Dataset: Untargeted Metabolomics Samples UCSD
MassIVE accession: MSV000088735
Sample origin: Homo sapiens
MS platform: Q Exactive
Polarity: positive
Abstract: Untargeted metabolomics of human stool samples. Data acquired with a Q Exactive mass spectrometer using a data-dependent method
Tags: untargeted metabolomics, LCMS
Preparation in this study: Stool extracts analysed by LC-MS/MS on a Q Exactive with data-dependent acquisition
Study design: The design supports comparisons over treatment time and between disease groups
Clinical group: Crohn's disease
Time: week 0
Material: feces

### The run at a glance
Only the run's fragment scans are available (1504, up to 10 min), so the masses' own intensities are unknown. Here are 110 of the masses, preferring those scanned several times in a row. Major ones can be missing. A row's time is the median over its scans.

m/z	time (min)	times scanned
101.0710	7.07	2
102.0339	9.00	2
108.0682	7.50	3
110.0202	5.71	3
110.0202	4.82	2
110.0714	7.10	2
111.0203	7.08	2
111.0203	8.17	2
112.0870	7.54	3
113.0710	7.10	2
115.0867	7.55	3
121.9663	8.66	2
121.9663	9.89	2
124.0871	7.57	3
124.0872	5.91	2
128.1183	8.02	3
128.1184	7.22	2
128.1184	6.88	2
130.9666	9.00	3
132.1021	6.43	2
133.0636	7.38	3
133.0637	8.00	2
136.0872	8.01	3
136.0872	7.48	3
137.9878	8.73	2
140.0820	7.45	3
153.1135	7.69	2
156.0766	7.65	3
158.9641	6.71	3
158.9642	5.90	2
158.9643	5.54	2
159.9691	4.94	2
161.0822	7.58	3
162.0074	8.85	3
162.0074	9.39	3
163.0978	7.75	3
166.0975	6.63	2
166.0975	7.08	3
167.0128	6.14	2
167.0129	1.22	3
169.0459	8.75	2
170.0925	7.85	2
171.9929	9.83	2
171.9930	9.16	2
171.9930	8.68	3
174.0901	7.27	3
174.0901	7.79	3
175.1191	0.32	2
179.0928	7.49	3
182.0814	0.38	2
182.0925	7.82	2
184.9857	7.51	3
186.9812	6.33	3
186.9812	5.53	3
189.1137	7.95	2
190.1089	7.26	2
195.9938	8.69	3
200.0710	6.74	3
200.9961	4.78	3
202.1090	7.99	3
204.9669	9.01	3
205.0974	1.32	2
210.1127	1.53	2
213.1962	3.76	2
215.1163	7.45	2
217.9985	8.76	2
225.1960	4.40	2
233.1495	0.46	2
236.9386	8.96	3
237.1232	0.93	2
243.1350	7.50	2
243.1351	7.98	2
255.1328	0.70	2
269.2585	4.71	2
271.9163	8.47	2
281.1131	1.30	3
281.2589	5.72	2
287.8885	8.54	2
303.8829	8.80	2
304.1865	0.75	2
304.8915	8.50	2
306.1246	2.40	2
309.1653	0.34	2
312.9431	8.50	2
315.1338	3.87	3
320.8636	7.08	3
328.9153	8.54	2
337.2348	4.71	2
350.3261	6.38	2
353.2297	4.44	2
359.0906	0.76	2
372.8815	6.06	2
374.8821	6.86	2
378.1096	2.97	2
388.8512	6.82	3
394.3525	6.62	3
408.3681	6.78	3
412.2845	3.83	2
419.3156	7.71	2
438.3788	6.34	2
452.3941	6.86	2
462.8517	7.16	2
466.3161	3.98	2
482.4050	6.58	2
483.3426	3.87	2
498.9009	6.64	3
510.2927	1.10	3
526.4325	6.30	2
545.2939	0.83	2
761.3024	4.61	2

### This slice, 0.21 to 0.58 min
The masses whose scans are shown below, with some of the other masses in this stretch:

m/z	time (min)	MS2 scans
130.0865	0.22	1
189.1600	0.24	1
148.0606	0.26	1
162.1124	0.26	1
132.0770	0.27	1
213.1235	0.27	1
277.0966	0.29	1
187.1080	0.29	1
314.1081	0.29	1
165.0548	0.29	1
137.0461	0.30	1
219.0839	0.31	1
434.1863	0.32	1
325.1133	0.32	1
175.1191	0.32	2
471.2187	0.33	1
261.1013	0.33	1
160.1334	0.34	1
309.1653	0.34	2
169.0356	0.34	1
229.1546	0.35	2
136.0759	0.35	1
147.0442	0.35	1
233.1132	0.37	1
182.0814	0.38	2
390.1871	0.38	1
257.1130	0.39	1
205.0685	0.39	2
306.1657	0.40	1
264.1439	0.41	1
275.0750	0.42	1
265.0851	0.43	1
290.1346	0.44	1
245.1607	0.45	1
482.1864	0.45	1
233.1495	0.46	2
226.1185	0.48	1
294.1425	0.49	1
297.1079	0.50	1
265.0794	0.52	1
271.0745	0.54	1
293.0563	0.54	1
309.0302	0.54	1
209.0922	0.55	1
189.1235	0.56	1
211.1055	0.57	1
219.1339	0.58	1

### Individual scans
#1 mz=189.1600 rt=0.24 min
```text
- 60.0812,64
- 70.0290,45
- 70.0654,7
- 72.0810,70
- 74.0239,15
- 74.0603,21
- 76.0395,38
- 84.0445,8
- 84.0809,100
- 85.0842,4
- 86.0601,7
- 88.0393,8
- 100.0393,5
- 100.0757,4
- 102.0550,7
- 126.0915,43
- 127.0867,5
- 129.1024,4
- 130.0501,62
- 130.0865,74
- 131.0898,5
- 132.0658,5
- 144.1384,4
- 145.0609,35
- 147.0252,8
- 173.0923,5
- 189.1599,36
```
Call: Ion formula C9H21N2O2+; adduct and structure open. Estimated probability 1.00.
Peaks: 60.0812: C3H10N+; 70.0290: C3H4NO+; 70.0654: C4H8N+; 72.0810: C4H10N+; 74.0239: C2H4NO2+; 74.0603: C3H8NO+; 76.0395: C2H6NO2+; 84.0445: C4H6NO+; 84.0809: C5H10N+; 86.0601: C4H8NO+; 88.0393: C3H6NO2+; 100.0393: C4H6NO2+; 100.0757: C5H10NO+; 102.0550: C4H8NO2+; 126.0915: C7H12NO+; 127.0867: C6H11N2O+; 129.1024: C6H13N2O+; 130.0865: C6H12NO2+; 144.1384: C8H18NO+; 189.1599: C9H21N2O2+ precursor

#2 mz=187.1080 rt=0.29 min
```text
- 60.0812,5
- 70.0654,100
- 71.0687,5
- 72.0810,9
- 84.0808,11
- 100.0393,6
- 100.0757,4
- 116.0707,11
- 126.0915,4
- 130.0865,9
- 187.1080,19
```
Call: C8H15N2O3+; most likely C8H14N2O3 as [M+H]+. No structure assigned. Estimated probability 0.92. Likely class: Carboxylic acids and derivatives.
Candidates for C8H14N2O3 [M+H]+, with the chance of each: Alanyl-proline, CC(N)C(=O)N1CCCC1C(=O)O (0.48); H-pro-ala-oh, CC(NC(=O)C1CCCN1)C(=O)O (0.05); none of these (0.47)
Peaks: 60.0812: C3H10N+; 70.0654: C4H8N+; 72.0810: C4H10N+; 84.0808: C5H10N+; 100.0393: C4H6NO2+; 100.0757: C5H10NO+; 116.0707: C5H10NO2+; 126.0915: C7H12NO+; 130.0865: C6H12NO2+; 187.1080: C8H15N2O3+ precursor

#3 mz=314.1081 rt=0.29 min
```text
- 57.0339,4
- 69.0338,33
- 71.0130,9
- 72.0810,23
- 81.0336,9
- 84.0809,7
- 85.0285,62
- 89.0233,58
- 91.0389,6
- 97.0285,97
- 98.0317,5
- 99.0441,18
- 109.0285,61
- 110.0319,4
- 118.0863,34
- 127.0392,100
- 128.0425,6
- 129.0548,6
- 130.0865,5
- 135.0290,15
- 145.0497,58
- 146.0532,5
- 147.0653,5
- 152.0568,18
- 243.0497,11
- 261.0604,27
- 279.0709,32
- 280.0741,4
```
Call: Ion formula C10H20NO10+; adduct and structure open. Estimated probability 1.00.
Peaks: 57.0339: C3H5O+; 69.0338: C4H5O+; 71.0130: C3H3O2+; 81.0336: C5H5O+; 85.0285: C4H5O2+; 89.0233: C3H5O3+; 91.0389: C3H7O3+; 97.0285: C5H5O2+; 99.0441: C5H7O2+; 109.0285: C6H5O2+; 127.0392: C6H7O3+; 129.0548: C6H9O3+; 135.0290: C4H7O5+; 145.0497: C6H9O4+; 147.0653: C6H11O4+; 243.0497: C10H11O7+; 261.0604: C10H13O8+; 279.0709: C10H15O9+

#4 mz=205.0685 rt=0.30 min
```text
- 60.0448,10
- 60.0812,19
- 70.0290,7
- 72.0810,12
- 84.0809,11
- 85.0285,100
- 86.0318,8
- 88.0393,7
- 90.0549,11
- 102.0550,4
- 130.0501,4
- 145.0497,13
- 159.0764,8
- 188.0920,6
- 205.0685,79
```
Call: Small ions: 159.0764 C6H11N2O3+, 88.0393 C3H6NO2+, 84.0809 C5H10N+, 70.0290 C3H4NO+, 60.0448 C2H6NO+.

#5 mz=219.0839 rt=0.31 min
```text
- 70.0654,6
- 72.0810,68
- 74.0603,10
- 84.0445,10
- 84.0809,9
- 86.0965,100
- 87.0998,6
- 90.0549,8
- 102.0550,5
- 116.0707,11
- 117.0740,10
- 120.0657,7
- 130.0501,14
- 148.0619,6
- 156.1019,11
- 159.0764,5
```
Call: Small ions: 116.0707 C5H10NO2+, 90.0549 C3H8NO2+, 84.0809 C5H10N+, 84.0445 C4H6NO+, 74.0603 C3H8NO+, 72.0810 C4H10N+, 70.0654 C4H8N+.

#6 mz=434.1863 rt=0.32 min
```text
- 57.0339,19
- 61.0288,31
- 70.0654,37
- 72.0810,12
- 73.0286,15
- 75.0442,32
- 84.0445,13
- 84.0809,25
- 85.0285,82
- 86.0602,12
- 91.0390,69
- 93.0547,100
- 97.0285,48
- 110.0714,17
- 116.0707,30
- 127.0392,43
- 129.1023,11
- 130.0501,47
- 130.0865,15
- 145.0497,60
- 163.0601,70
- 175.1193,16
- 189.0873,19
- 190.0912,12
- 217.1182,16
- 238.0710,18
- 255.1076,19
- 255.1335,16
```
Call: Ion formula C15H32NO13+; adduct and structure open. Estimated probability 0.99. Likely class: Glycerolipids.
Peaks: 57.0339: C3H5O+; 61.0288: C2H5O2+; 73.0286: C3H5O2+; 75.0442: C3H7O2+; 85.0285: C4H5O2+; 91.0390: C3H7O3+; 93.0547: C3H9O3+; 97.0285: C5H5O2+; 127.0392: C6H7O3+; 145.0497: C6H9O4+; 163.0601: C6H11O5+; 238.0710: C11H12NO5+; 255.1076: C9H19O8+

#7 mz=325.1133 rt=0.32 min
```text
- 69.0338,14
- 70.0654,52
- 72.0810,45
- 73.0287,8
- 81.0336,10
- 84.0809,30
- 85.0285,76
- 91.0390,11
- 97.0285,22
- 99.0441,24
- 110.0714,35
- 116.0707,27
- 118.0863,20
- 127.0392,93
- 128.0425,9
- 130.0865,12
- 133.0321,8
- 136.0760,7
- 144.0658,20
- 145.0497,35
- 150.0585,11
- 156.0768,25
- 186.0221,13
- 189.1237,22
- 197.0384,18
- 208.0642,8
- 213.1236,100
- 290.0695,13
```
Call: Precursor loses C6H12O6 to 145.0497. Small ions: 156.0768 C6H10N3O2+, 145.0497 C6H9O4+, 144.0658 C6H10NO3+, 136.0760 C8H10NO+, 130.0865 C6H12NO2+, 127.0392 C6H7O3+, 118.0863 C5H12NO2+, 116.0707 C5H10NO2+, 110.0714 C5H8N3+, 99.0441 C5H7O2+, 97.0285 C5H5O2+, 91.0390 C3H7O3+, 85.0285 C4H5O2+, 84.0809 C5H10N+, 81.0336 C5H5O+, 73.0287 C3H5O2+, 72.0810 C4H10N+, 70.0654 C4H8N+, 69.0338 C4H5O+.

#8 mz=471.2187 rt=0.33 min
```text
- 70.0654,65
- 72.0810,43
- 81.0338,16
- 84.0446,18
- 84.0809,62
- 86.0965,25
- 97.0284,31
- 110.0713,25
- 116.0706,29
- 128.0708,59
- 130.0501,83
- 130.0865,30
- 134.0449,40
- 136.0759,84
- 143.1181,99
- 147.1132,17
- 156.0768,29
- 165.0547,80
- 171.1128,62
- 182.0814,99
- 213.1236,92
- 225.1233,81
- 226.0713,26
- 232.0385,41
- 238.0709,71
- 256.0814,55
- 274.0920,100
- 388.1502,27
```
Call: Ion formula C18H35N2O12+; adduct and structure open. This scan alone may not settle the call. Estimated probability 0.92.
Peaks: 70.0654: C4H8N+; 72.0810: C4H10N+; 81.0338: C5H5O+; 84.0446: C4H6NO+; 84.0809: C5H10N+; 86.0965: C5H12N+; 97.0284: C5H5O2+; 116.0706: C5H10NO2+; 128.0708: C6H10NO2+; 130.0501: C5H8NO3+; 130.0865: C6H12NO2+; 134.0449: C4H8NO4+; 136.0759: C8H10NO+; 143.1181: C7H15N2O+; 147.1132: C6H15N2O2+; 165.0547: C9H9O3+; 171.1128: C8H15N2O2+; 182.0814: C9H12NO3+; 213.1236: C10H17N2O3+; 225.1233: C11H17N2O3+; 226.0713: C10H12NO5+; 238.0709: C11H12NO5+; 256.0814: C11H14NO6+

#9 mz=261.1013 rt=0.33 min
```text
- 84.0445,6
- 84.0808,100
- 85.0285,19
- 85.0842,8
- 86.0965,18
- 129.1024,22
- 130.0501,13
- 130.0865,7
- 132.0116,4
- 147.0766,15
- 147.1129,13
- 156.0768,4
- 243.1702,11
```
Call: Small ions: 147.1129 C6H15N2O2+, 147.0766 C5H11N2O3+, 130.0865 C6H12NO2+, 130.0501 C5H8NO3+, 129.1024 C6H13N2O+, 86.0965 C5H12N+, 85.0285 C4H5O2+, 84.0808 C5H10N+, 84.0445 C4H6NO+. Candidate ion formulas, none certain: C9H17N4O3S+ 0.47.

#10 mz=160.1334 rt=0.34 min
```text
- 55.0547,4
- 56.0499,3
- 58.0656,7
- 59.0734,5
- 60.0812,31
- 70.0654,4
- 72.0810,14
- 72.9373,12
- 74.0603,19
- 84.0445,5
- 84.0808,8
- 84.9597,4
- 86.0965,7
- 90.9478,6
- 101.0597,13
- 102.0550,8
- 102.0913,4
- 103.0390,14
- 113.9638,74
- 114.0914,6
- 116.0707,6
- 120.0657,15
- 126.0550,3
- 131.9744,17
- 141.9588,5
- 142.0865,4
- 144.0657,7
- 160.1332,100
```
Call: Ion formula C8H18NO2+; adduct and structure open.

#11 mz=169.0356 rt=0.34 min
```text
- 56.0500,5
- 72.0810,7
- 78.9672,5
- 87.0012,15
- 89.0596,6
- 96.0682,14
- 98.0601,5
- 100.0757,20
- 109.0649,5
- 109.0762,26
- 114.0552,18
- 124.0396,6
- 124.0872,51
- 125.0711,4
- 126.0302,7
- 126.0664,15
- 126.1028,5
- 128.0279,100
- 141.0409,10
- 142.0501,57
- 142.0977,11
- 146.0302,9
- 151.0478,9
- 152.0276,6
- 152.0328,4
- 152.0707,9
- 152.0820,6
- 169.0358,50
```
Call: Ion formula C5H5N4O3+; adduct and structure open. This scan alone may not settle the call. Some main peaks are unassigned, so the spectrum may be mixed.

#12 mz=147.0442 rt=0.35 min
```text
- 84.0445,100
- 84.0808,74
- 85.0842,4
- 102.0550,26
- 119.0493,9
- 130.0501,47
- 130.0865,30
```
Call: Small ions: 84.0808 C5H10N+, 84.0445 C4H6NO+.

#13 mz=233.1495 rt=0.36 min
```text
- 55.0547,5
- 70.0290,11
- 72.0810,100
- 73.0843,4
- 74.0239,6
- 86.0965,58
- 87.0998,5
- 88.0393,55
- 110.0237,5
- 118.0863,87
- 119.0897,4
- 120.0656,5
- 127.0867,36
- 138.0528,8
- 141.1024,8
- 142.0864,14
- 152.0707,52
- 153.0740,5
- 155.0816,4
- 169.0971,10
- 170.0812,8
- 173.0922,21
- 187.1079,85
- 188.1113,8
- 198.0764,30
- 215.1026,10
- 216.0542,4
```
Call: C10H21N2O4+; most likely C10H20N2O4 as [M+H]+. No structure assigned. Estimated probability 0.89. Likely class: Carboxylic acids and derivatives.
Peaks: 55.0547: C4H7+; 70.0290: C3H4NO+; 72.0810: C4H10N+; 74.0239: C2H4NO2+; 86.0965: C5H12N+; 88.0393: C3H6NO2+; 110.0237: C5H4NO2+; 118.0863: C5H12NO2+; 120.0656: C4H10NO3+; 127.0867: C6H11N2O+; 141.1024: C7H13N2O+; 142.0864: C7H12NO2+; 152.0707: C8H10NO2+; 155.0816: C7H11N2O2+; 169.0971: C8H13N2O2+; 170.0812: C8H12NO3+; 173.0922: C7H13N2O3+; 187.1079: C8H15N2O3+

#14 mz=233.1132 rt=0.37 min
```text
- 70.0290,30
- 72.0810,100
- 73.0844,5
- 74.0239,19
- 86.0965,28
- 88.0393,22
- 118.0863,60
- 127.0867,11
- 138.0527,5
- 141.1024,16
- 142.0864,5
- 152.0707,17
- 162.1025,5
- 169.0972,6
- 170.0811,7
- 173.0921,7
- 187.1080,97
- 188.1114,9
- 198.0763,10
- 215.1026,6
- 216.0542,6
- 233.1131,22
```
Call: C9H17N2O5+; most likely C9H16N2O5 as [M+H]+. No structure assigned. Estimated probability 0.98.
Candidates for C9H16N2O5 [M+H]+, with the chance of each: CC(C)C(NC(=O)CC(N)C(=O)O)C(=O)O (0.46); Aspartyl-Valine, CC(C)C(NC(=O)C(N)CC(=O)O)C(=O)O (0.17); none of these (0.37)
Peaks: 70.0290: C3H4NO+; 72.0810: C4H10N+; 74.0239: C2H4NO2+; 86.0965: C5H12N+; 88.0393: C3H6NO2+; 118.0863: C5H12NO2+; 127.0867: C6H11N2O+; 141.1024: C7H13N2O+; 142.0864: C7H12NO2+; 152.0707: C8H10NO2+; 169.0972: C8H13N2O2+; 170.0811: C8H12NO3+; 173.0921: C7H13N2O3+; 187.1080: C8H15N2O3+; 198.0763: C9H12NO4+; 215.1026: C9H15N2O4+; 233.1131: C9H17N2O5+ precursor

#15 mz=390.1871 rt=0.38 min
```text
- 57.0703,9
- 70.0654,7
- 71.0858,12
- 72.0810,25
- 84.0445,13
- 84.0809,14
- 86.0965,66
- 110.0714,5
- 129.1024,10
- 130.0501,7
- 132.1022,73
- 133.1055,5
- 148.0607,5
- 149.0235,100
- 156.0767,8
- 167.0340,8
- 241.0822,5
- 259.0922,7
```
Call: C16H28N3O8+; most likely C16H27N3O8 as [M+H]+. No structure assigned. Estimated probability 0.95. Likely class: Carboxylic acids and derivatives.
Candidates for C16H27N3O8 [M+H]+, with the chance of each: CC(C)CC(NC(=O)CCC(N)C(=O)O)C(=O)NC(CCC(=O)O)C(=O)O (0.23); CC(C)CC(NC(=O)CCC(NC(=O)CCC(N)C(=O)O)C(=O)O)C(=O)O (in silico) (0.16); none of these (0.61)
Peaks: 57.0703: C4H9+; 70.0654: C4H8N+; 71.0858: C5H11+; 72.0810: C4H10N+; 84.0445: C4H6NO+; 84.0809: C5H10N+; 86.0965: C5H12N+; 110.0714: C5H8N3+; 129.1024: C6H13N2O+; 130.0501: C5H8NO3+; 132.1022: C6H14NO2+; 148.0607: C5H10NO4+; 149.0235: C8H5O3+; 156.0767: C6H10N3O2+; 167.0340: C8H7O4+; 241.0822: C10H13N2O5+; 259.0922: C10H15N2O6+

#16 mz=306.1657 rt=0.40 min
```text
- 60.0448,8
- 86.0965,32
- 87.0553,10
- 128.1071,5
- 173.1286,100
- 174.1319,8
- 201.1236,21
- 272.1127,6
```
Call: C12H24N3O6+; most likely C12H23N3O6 as [M+H]+. No structure assigned. Estimated probability 0.97. Likely class: Polypeptides.
Candidates for C12H23N3O6 [M+H]+, with the chance of each: Ser-Leu-Ser, CC(C)CC(NC(=O)C(N)CO)C(=O)NC(CO)C(=O)O (0.17); Leu-Ser-Ser, CC(C)CC(N)C(=O)NC(CO)C(=O)NC(CO)C(=O)O (0.03); none of these (0.80)
Peaks: 60.0448: C2H6NO+; 86.0965: C5H12N+; 87.0553: C3H7N2O+; 128.1071: C7H14NO+; 173.1286: C8H17N2O2+; 201.1236: C9H17N2O3+

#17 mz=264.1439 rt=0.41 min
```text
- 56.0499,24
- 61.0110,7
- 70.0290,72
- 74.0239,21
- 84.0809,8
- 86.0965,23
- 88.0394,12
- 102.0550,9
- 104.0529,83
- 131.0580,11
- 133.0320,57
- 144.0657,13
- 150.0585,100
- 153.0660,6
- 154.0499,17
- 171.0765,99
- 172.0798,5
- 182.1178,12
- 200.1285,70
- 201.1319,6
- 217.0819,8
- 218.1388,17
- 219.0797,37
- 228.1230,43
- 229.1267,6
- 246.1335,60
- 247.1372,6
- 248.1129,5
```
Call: Ion formula C11H22NO6+; adduct and structure open. This scan alone may not settle the call. Some main peaks are unassigned, so the spectrum may be mixed.

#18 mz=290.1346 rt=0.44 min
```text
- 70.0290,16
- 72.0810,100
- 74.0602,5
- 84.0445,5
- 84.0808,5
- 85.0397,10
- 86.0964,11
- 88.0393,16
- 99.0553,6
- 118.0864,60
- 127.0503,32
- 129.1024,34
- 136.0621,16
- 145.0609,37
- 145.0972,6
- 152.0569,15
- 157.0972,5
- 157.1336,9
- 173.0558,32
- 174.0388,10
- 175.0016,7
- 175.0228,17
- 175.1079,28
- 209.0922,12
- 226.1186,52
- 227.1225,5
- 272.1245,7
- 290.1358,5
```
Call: C11H20N3O6+; most likely C11H19N3O6 as [M+H]+. No structure assigned. Estimated probability 0.97. Likely class: Polypeptides.
Candidates for C11H19N3O6 [M+H]+, with the chance of each: Asp-Gly-Val, CC(C)C(NC(=O)CNC(=O)C(N)CC(=O)O)C(=O)O (0.43); none of these (0.57)
Peaks: 70.0290: C3H4NO+; 72.0810: C4H10N+; 74.0602: C3H8NO+; 84.0445: C4H6NO+; 84.0808: C5H10N+; 85.0397: C3H5N2O+; 86.0964: C5H12N+; 88.0393: C3H6NO2+; 99.0553: C4H7N2O+; 118.0864: C5H12NO2+; 127.0503: C5H7N2O2+; 129.1024: C6H13N2O+; 145.0609: C5H9N2O3+; 145.0972: C6H13N2O2+; 157.0972: C7H13N2O2+; 157.1336: C8H17N2O+; 173.0558: C6H9N2O4+; 174.0388: C6H8NO5+; 175.1079: C7H15N2O3+; 209.0922: C10H13N2O3+; 226.1186: C10H16N3O3+; 272.1245: C11H18N3O5+; 290.1358: C11H20N3O6+ precursor

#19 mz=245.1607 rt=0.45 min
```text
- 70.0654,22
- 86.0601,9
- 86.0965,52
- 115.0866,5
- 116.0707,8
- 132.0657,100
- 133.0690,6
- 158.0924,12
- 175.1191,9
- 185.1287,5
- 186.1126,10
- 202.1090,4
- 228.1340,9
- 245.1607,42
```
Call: C10H21N4O3+; most likely C10H20N4O3 as [M+H]+. No structure assigned. Estimated probability 0.85. Likely class: Carboxylic acids and derivatives.
Peaks: 70.0654: C4H8N+; 86.0601: C4H8NO+; 86.0965: C5H12N+; 115.0866: C5H11N2O+; 116.0707: C5H10NO2+; 132.0657: C5H10NO3+; 158.0924: C6H12N3O2+; 175.1191: C6H15N4O2+; 185.1287: C9H17N2O2+; 186.1126: C9H16NO3+; 228.1340: C10H18N3O3+; 245.1607: C10H21N4O3+ precursor

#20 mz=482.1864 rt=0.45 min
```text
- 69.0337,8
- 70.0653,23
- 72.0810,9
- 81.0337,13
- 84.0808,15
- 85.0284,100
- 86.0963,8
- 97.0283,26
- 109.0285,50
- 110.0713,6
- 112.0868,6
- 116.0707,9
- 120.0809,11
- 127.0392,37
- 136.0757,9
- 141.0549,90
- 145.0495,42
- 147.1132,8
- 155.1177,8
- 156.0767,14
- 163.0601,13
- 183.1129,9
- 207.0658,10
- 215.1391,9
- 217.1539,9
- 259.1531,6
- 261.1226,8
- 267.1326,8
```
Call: Ion formula C19H32NO13+; adduct and structure open. Estimated probability 1.00.
Peaks: 69.0337: C4H5O+; 81.0337: C5H5O+; 85.0284: C4H5O2+; 97.0283: C5H5O2+; 109.0285: C6H5O2+; 127.0392: C6H7O3+; 141.0549: C7H9O3+; 145.0495: C6H9O4+; 163.0601: C6H11O5+; 207.0658: C11H11O4+

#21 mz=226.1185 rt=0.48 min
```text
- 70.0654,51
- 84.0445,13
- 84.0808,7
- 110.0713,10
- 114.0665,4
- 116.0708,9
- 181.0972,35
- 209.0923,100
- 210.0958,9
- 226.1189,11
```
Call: Ion formula C10H16N3O3+; adduct and structure open. Estimated probability 0.97. Likely class: Carboxylic acids and derivatives. Possibly formed in the source.
Peaks: 70.0654: C4H8N+; 84.0445: C4H6NO+; 84.0808: C5H10N+; 110.0713: C5H8N3+; 114.0665: C4H8N3O+; 116.0708: C5H10NO2+; 181.0972: C9H13N2O2+; 209.0923: C10H13N2O3+; 226.1189: C10H16N3O3+ precursor

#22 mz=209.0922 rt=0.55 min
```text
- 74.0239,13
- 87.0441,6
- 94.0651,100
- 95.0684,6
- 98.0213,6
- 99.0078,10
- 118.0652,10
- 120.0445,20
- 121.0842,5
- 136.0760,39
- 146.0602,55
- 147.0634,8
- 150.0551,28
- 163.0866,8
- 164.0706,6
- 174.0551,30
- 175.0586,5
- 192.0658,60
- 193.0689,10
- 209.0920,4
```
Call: Level 2: Kynurenine | C10H12N2O3 | [M+H]+ | Nc1ccccc1C(=O)CC(N)C(=O)O Regioisomers cannot be ruled out by MS2. Belongs to Organic oxygen compounds > Organooxygen compounds.
Peaks: 74.0239: C2H4NO2+; 94.0651: C6H8N+; 99.0078: C4H3O3+; 118.0652: C8H8N+; 120.0445: C7H6NO+; 136.0760: C8H10NO+; 146.0602: C9H8NO+; 150.0551: C8H8NO2+; 163.0866: C9H11N2O+; 164.0706: C9H10NO2+; 174.0551: C10H8NO2+; 192.0658: C10H10NO3+; 209.0920: C10H13N2O3+ precursor

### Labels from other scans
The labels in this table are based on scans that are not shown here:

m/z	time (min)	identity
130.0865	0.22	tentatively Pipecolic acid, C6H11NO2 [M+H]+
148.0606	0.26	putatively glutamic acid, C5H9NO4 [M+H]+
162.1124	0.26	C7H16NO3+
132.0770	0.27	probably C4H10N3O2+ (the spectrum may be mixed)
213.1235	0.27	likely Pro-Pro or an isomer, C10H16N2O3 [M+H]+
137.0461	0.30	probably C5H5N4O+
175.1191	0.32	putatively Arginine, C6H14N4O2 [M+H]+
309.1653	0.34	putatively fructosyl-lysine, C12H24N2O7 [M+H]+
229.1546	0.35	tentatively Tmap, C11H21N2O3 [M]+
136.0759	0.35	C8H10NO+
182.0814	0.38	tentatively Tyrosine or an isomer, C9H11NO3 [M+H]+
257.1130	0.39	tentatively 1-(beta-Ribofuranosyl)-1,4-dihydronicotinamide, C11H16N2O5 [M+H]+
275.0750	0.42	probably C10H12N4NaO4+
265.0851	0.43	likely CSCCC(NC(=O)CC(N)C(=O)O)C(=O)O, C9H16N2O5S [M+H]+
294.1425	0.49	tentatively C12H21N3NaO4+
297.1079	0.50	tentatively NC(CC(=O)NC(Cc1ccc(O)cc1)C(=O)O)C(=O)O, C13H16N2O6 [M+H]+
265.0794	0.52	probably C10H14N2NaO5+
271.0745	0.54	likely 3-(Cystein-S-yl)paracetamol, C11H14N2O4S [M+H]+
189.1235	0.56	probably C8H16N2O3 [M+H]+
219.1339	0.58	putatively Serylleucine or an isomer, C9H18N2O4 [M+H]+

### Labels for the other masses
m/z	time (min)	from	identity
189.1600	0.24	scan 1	C9H21N2O2+
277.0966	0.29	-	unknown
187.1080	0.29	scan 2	probably C8H14N2O3 [M+H]+
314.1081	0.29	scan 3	C10H20NO10+
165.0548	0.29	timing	probably [M+H-NH3]+ of the molecule that gives 182.0814 (tentatively Tyrosine or an isomer)
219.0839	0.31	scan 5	unknown
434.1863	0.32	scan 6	C15H32NO13+
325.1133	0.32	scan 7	unknown
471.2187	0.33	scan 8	probably C18H35N2O12+
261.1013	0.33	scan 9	unknown
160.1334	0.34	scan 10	probably C8H18NO2+
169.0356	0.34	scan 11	probably C5H5N4O3+ (the spectrum may be mixed)
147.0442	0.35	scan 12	unknown
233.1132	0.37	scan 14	probably C9H16N2O5 [M+H]+
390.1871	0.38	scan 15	probably C16H27N3O8 [M+H]+
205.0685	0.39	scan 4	unknown
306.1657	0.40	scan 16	probably C12H23N3O6 [M+H]+
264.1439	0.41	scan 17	probably C11H22NO6+ (the spectrum may be mixed)
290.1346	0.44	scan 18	probably C11H19N3O6 [M+H]+
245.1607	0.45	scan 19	probably C10H20N4O3 [M+H]+
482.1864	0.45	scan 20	C19H32NO13+
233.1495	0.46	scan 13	probably C10H20N2O4 [M+H]+
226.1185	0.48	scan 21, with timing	probably [M+NH4]+ of the molecule that gives 209.0922 (putatively Kynurenine)
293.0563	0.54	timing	probably [M+Na]+ of the molecule that gives 271.0745 (likely 3-(Cystein-S-yl)paracetamol)
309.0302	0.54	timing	probably [M+K]+ of the molecule that gives 271.0745 (likely 3-(Cystein-S-yl)paracetamol)
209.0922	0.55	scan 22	putatively Kynurenine, C10H12N2O3 [M+H]+
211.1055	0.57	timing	probably [M+Na]+ of the molecule that gives 189.1235 (C8H16N2O3)

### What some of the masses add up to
- At 0.38 min, 2 masses probably come from one molecule, tentatively Tyrosine or an isomer (C9H11NO3): 182.0814 [M+H]+ and 165.0548 [M+H-NH3]+.
- At 0.54 min, 3 masses probably come from one molecule, likely 3-(Cystein-S-yl)paracetamol (C11H14N2O4S): 271.0745 [M+H]+, 293.0563 [M+Na]+ and 309.0302 [M+K]+.
- At 0.55 min, 2 masses probably come from one molecule, putatively Kynurenine (C10H12N2O3): 209.0922 [M+H]+ and 226.1185 [M+NH4]+.
- At 0.56 min, 2 masses probably come from one molecule, C8H16N2O3: 189.1235 [M+H]+ and 211.1055 [M+Na]+.